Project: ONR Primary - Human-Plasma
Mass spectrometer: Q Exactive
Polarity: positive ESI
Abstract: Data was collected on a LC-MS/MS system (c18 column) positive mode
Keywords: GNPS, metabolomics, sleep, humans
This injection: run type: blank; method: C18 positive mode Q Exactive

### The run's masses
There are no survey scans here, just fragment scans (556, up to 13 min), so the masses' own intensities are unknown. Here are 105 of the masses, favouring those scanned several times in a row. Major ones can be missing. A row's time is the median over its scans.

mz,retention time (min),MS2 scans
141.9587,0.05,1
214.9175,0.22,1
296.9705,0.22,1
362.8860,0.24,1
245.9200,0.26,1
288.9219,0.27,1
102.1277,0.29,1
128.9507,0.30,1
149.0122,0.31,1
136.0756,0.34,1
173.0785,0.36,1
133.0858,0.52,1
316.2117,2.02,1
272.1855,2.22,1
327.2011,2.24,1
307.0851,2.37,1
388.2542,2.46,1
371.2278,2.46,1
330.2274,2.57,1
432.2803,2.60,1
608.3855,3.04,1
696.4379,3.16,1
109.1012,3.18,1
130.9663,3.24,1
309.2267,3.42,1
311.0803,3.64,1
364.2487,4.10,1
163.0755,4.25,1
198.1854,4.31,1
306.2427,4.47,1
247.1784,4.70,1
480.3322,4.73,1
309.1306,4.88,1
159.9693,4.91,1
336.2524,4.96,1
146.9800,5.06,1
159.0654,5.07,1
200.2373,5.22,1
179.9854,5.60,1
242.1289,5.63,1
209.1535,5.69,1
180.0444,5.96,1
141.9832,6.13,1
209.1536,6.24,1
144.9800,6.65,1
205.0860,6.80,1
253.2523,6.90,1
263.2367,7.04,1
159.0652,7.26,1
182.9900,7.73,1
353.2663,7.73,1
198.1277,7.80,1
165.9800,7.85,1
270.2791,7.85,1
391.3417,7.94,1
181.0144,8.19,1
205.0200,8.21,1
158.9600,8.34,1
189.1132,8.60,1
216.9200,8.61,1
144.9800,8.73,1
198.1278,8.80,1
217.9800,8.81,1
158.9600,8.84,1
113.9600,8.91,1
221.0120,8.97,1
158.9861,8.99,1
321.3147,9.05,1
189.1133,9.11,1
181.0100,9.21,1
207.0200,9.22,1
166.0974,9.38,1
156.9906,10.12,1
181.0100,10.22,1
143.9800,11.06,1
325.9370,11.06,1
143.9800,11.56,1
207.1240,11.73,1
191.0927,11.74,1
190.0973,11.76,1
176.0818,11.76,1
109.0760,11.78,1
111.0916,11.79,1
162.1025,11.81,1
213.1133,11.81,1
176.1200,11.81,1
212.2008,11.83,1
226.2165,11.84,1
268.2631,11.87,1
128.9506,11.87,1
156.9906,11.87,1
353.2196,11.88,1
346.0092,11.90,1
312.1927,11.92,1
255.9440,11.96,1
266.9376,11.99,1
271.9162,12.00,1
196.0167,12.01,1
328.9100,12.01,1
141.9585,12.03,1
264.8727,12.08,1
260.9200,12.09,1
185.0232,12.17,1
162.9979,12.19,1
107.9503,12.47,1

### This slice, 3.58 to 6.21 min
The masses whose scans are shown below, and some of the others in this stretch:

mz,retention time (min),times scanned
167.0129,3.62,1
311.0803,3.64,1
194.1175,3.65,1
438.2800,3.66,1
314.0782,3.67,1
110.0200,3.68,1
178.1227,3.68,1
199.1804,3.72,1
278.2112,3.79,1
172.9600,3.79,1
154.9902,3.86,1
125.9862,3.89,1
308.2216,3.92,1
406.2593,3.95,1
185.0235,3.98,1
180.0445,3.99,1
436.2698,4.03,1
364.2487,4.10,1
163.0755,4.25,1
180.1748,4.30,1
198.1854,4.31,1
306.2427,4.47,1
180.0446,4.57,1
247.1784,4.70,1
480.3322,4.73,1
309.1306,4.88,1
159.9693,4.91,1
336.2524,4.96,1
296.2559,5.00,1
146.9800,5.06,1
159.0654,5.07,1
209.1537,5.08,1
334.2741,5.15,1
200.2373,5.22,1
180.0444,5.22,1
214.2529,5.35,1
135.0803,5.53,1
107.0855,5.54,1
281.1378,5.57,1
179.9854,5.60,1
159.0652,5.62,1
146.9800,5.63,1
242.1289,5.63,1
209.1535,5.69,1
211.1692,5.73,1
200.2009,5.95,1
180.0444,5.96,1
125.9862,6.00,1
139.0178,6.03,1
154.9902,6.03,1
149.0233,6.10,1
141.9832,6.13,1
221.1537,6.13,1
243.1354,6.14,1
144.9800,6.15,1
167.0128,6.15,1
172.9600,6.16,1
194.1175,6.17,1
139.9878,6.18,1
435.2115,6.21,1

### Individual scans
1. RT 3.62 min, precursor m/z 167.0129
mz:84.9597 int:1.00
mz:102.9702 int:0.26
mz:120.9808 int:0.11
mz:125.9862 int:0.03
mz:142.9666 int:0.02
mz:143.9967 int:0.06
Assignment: Reads as inorganic or metal-containing ion.

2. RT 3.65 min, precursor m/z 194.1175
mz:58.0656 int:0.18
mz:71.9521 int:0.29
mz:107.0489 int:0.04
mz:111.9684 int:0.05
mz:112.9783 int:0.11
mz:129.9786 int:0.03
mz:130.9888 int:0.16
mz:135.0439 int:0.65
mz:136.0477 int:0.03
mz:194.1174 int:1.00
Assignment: Likely formula C11H16NO2 ([M]+, ion C11H16NO2+).
Ranked candidates for C11H16NO2 [M]+:
(4-carboxyphenyl)methyl-trimethylazanium, C[N+](C)(C)Cc1ccc(C(=O)O)cc1: 48%
(3-carboxyphenyl)methyl-trimethylazanium, C[N+](C)(C)Cc1cccc(C(=O)O)c1: 3%
other: 49%
Fragment ions:
194.1174: C11H16NO2+ precursor
135.0439: C8H7O2+
107.0489: C7H7O+
58.0656: C3H8N+

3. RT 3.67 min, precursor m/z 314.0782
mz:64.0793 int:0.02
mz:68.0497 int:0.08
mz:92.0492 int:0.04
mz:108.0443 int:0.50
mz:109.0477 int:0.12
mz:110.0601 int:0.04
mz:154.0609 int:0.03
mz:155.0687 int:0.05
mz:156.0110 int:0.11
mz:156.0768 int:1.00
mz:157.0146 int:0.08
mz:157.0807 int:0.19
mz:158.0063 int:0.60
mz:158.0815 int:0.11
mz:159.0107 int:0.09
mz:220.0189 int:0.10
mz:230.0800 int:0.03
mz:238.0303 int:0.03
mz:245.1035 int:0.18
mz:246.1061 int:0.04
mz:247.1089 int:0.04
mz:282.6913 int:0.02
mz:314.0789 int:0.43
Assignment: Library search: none. No confident formula.

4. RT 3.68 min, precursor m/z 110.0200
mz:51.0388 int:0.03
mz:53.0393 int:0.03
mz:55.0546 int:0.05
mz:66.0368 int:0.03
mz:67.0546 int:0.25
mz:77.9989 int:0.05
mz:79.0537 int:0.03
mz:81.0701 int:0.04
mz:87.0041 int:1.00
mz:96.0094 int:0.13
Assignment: Reads as inorganic or metal-containing ion. This scan alone may not settle the call.

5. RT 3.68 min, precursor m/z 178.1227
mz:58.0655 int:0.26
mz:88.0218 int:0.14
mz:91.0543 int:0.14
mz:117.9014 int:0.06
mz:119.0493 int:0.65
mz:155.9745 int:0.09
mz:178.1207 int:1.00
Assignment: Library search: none. Tentative formulas, best first: C11H16NO+ 0.64. The first would be C11H15NO as [M+H]+. If C11H16NO+: assigned ions: 119.0493 C8H7O+, 91.0543 C7H7+, 58.0655 C3H8N+. Precursor loses C3H9N to 119.0493.

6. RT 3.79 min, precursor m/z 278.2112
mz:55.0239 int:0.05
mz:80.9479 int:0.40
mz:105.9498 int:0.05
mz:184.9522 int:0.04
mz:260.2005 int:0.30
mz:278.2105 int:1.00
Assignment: Tentative composition C17H28NO2+.

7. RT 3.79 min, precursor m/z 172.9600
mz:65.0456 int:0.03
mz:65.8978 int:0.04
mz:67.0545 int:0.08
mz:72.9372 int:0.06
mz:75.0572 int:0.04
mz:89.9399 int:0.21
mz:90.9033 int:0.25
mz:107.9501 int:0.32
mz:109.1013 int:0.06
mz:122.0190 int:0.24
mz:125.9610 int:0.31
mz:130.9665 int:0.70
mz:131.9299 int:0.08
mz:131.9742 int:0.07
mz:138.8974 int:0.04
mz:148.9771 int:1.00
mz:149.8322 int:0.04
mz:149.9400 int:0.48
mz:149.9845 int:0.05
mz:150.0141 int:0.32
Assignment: Reads as inorganic or metal-containing ion.

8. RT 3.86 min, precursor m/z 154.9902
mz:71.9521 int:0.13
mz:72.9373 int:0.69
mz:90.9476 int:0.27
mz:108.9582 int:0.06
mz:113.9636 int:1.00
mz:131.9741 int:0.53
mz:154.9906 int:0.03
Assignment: Reads as inorganic or metal-containing ion.

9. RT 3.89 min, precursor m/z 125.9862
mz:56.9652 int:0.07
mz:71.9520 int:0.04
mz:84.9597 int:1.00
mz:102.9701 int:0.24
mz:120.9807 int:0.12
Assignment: Reads as calcium adduct ion (CaC3H4NO2+).

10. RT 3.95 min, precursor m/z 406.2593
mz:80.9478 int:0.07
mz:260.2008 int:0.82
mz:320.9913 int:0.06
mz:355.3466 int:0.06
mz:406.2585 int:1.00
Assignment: Tentative composition C23H36NO5+. This scan alone may not settle the call.
Fragment ions:
406.2585: C23H36NO5+ precursor
260.2008: C17H26NO+

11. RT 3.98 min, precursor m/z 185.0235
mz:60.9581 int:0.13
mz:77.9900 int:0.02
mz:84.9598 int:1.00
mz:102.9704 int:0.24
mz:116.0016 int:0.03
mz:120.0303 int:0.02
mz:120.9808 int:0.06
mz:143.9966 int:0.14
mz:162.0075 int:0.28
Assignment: Reads as calcium adduct ion (CaC5H9N2O3+).

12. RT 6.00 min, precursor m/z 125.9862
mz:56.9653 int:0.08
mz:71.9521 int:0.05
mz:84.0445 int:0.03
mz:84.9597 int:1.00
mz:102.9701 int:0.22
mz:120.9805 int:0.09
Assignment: Reads as calcium adduct ion (CaC3H4NO2+).

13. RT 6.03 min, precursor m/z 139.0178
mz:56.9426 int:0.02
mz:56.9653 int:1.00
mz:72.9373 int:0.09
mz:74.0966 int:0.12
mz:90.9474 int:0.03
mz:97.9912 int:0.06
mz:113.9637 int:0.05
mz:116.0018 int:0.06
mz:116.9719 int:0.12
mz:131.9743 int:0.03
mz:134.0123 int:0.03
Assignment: Reads as inorganic or metal-containing ion.

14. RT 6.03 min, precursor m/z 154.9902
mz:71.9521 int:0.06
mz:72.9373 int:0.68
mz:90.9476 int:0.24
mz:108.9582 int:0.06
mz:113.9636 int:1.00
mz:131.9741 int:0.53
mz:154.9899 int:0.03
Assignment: Reads as inorganic or metal-containing ion.

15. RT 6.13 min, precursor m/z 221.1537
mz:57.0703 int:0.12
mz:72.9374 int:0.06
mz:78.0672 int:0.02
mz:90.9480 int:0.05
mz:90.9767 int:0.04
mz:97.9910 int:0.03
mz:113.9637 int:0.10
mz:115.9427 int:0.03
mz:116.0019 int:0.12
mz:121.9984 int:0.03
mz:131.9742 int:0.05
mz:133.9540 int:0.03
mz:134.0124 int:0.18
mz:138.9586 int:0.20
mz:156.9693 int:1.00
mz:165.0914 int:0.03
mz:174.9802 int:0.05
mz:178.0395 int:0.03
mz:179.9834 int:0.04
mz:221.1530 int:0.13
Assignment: Tentative composition C14H21O2+. This scan alone may not settle the call. Some main peaks are unassigned, so the spectrum may be mixed.

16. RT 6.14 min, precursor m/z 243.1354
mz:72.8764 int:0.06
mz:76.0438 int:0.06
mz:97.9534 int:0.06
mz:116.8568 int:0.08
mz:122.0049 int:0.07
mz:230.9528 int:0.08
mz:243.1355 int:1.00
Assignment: Tentative composition C14H20NaO2+. Another ion of the same compound would help confirm this.

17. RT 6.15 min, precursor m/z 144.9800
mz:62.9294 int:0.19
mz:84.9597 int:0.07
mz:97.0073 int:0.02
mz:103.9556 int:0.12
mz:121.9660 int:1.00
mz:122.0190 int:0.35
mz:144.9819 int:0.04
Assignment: Reads as inorganic or metal-containing ion.

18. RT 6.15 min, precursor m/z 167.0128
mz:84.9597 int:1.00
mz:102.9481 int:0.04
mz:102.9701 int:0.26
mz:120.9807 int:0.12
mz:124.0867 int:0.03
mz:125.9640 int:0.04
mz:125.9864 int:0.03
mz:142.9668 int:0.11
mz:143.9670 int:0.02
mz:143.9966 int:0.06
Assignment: Reads as inorganic or metal-containing ion.

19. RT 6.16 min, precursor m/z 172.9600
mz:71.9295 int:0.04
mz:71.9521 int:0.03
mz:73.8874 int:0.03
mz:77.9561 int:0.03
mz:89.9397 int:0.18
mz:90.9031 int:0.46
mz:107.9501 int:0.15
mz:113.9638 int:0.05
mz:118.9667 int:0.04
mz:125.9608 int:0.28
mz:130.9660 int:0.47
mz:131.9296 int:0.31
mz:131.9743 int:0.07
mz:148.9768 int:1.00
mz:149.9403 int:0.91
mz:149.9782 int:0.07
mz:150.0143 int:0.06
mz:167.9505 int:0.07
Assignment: Reads as inorganic or metal-containing ion.

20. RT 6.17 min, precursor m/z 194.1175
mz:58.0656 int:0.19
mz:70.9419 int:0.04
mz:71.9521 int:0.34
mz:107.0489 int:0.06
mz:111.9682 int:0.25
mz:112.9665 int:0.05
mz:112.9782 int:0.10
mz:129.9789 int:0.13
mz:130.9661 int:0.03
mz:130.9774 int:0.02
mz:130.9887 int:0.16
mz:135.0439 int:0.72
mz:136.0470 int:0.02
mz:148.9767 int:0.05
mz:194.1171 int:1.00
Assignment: Likely formula C11H16NO2 ([M]+, ion C11H16NO2+).

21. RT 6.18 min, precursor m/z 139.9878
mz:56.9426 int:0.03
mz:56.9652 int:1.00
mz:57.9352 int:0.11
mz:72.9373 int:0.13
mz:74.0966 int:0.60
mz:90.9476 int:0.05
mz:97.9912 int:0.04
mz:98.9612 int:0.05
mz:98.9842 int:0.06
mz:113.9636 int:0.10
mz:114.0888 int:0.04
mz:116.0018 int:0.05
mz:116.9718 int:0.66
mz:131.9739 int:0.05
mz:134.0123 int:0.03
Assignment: Reads as inorganic or metal-containing ion.

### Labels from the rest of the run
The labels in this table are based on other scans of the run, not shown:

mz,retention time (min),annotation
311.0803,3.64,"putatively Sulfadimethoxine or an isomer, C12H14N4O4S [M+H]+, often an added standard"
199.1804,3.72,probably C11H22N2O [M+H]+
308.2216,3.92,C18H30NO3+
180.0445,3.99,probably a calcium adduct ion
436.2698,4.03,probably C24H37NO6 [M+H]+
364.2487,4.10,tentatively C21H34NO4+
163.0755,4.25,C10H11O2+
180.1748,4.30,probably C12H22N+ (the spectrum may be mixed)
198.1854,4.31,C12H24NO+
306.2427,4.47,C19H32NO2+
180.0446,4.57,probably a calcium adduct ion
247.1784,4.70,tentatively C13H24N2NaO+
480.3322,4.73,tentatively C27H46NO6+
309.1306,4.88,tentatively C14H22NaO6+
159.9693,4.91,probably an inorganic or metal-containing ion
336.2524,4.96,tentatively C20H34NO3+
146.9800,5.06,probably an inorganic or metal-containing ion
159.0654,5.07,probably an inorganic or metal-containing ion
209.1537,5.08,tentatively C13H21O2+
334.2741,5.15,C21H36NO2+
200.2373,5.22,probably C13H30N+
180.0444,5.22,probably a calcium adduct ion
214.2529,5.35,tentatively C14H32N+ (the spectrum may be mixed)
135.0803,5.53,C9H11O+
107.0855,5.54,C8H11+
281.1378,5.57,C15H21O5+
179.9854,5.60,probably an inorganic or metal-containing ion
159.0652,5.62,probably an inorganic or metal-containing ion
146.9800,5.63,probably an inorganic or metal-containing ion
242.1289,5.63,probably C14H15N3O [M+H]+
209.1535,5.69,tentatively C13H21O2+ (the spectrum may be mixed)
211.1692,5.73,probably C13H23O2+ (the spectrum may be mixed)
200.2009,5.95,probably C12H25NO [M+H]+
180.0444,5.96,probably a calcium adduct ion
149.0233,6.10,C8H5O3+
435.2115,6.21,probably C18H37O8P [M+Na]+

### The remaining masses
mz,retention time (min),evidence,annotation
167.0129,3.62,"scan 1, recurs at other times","probably an inorganic or metal-containing ion (perhaps background, or a peak's tail)"
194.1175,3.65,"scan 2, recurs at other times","probably C11H16NO2 [M]+ (perhaps background, or a peak's tail)"
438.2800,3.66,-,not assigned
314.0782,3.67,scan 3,not assigned
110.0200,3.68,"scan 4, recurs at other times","probably an inorganic or metal-containing ion (perhaps background, or a peak's tail)"
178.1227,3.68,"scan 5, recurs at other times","not assigned (perhaps background, or a peak's tail)"
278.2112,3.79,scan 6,tentatively C17H28NO2+
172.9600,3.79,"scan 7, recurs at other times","probably an inorganic or metal-containing ion (perhaps background, or a peak's tail)"
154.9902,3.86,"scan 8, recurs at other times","probably an inorganic or metal-containing ion (perhaps background, or a peak's tail)"
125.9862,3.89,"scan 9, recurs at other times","probably a calcium adduct ion (perhaps background, or a peak's tail)"
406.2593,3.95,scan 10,tentatively C23H36NO5+
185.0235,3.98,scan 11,probably a calcium adduct ion
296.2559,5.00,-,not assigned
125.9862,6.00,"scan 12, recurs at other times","probably a calcium adduct ion (perhaps background, or a peak's tail)"
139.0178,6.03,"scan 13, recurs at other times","probably an inorganic or metal-containing ion (perhaps background, or a peak's tail)"
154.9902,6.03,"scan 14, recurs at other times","probably an inorganic or metal-containing ion (perhaps background, or a peak's tail)"
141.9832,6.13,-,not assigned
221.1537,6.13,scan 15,tentatively C14H21O2+ (the spectrum may be mixed)
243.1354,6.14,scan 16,tentatively C14H20NaO2+
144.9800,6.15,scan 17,probably an inorganic or metal-containing ion
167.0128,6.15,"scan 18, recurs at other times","probably an inorganic or metal-containing ion (perhaps background, or a peak's tail)"
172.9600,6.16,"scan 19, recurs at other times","probably an inorganic or metal-containing ion (perhaps background, or a peak's tail)"
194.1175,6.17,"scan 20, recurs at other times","probably C11H16NO2 [M]+ (perhaps background, or a peak's tail)"
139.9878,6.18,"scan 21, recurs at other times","probably an inorganic or metal-containing ion (perhaps background, or a peak's tail)"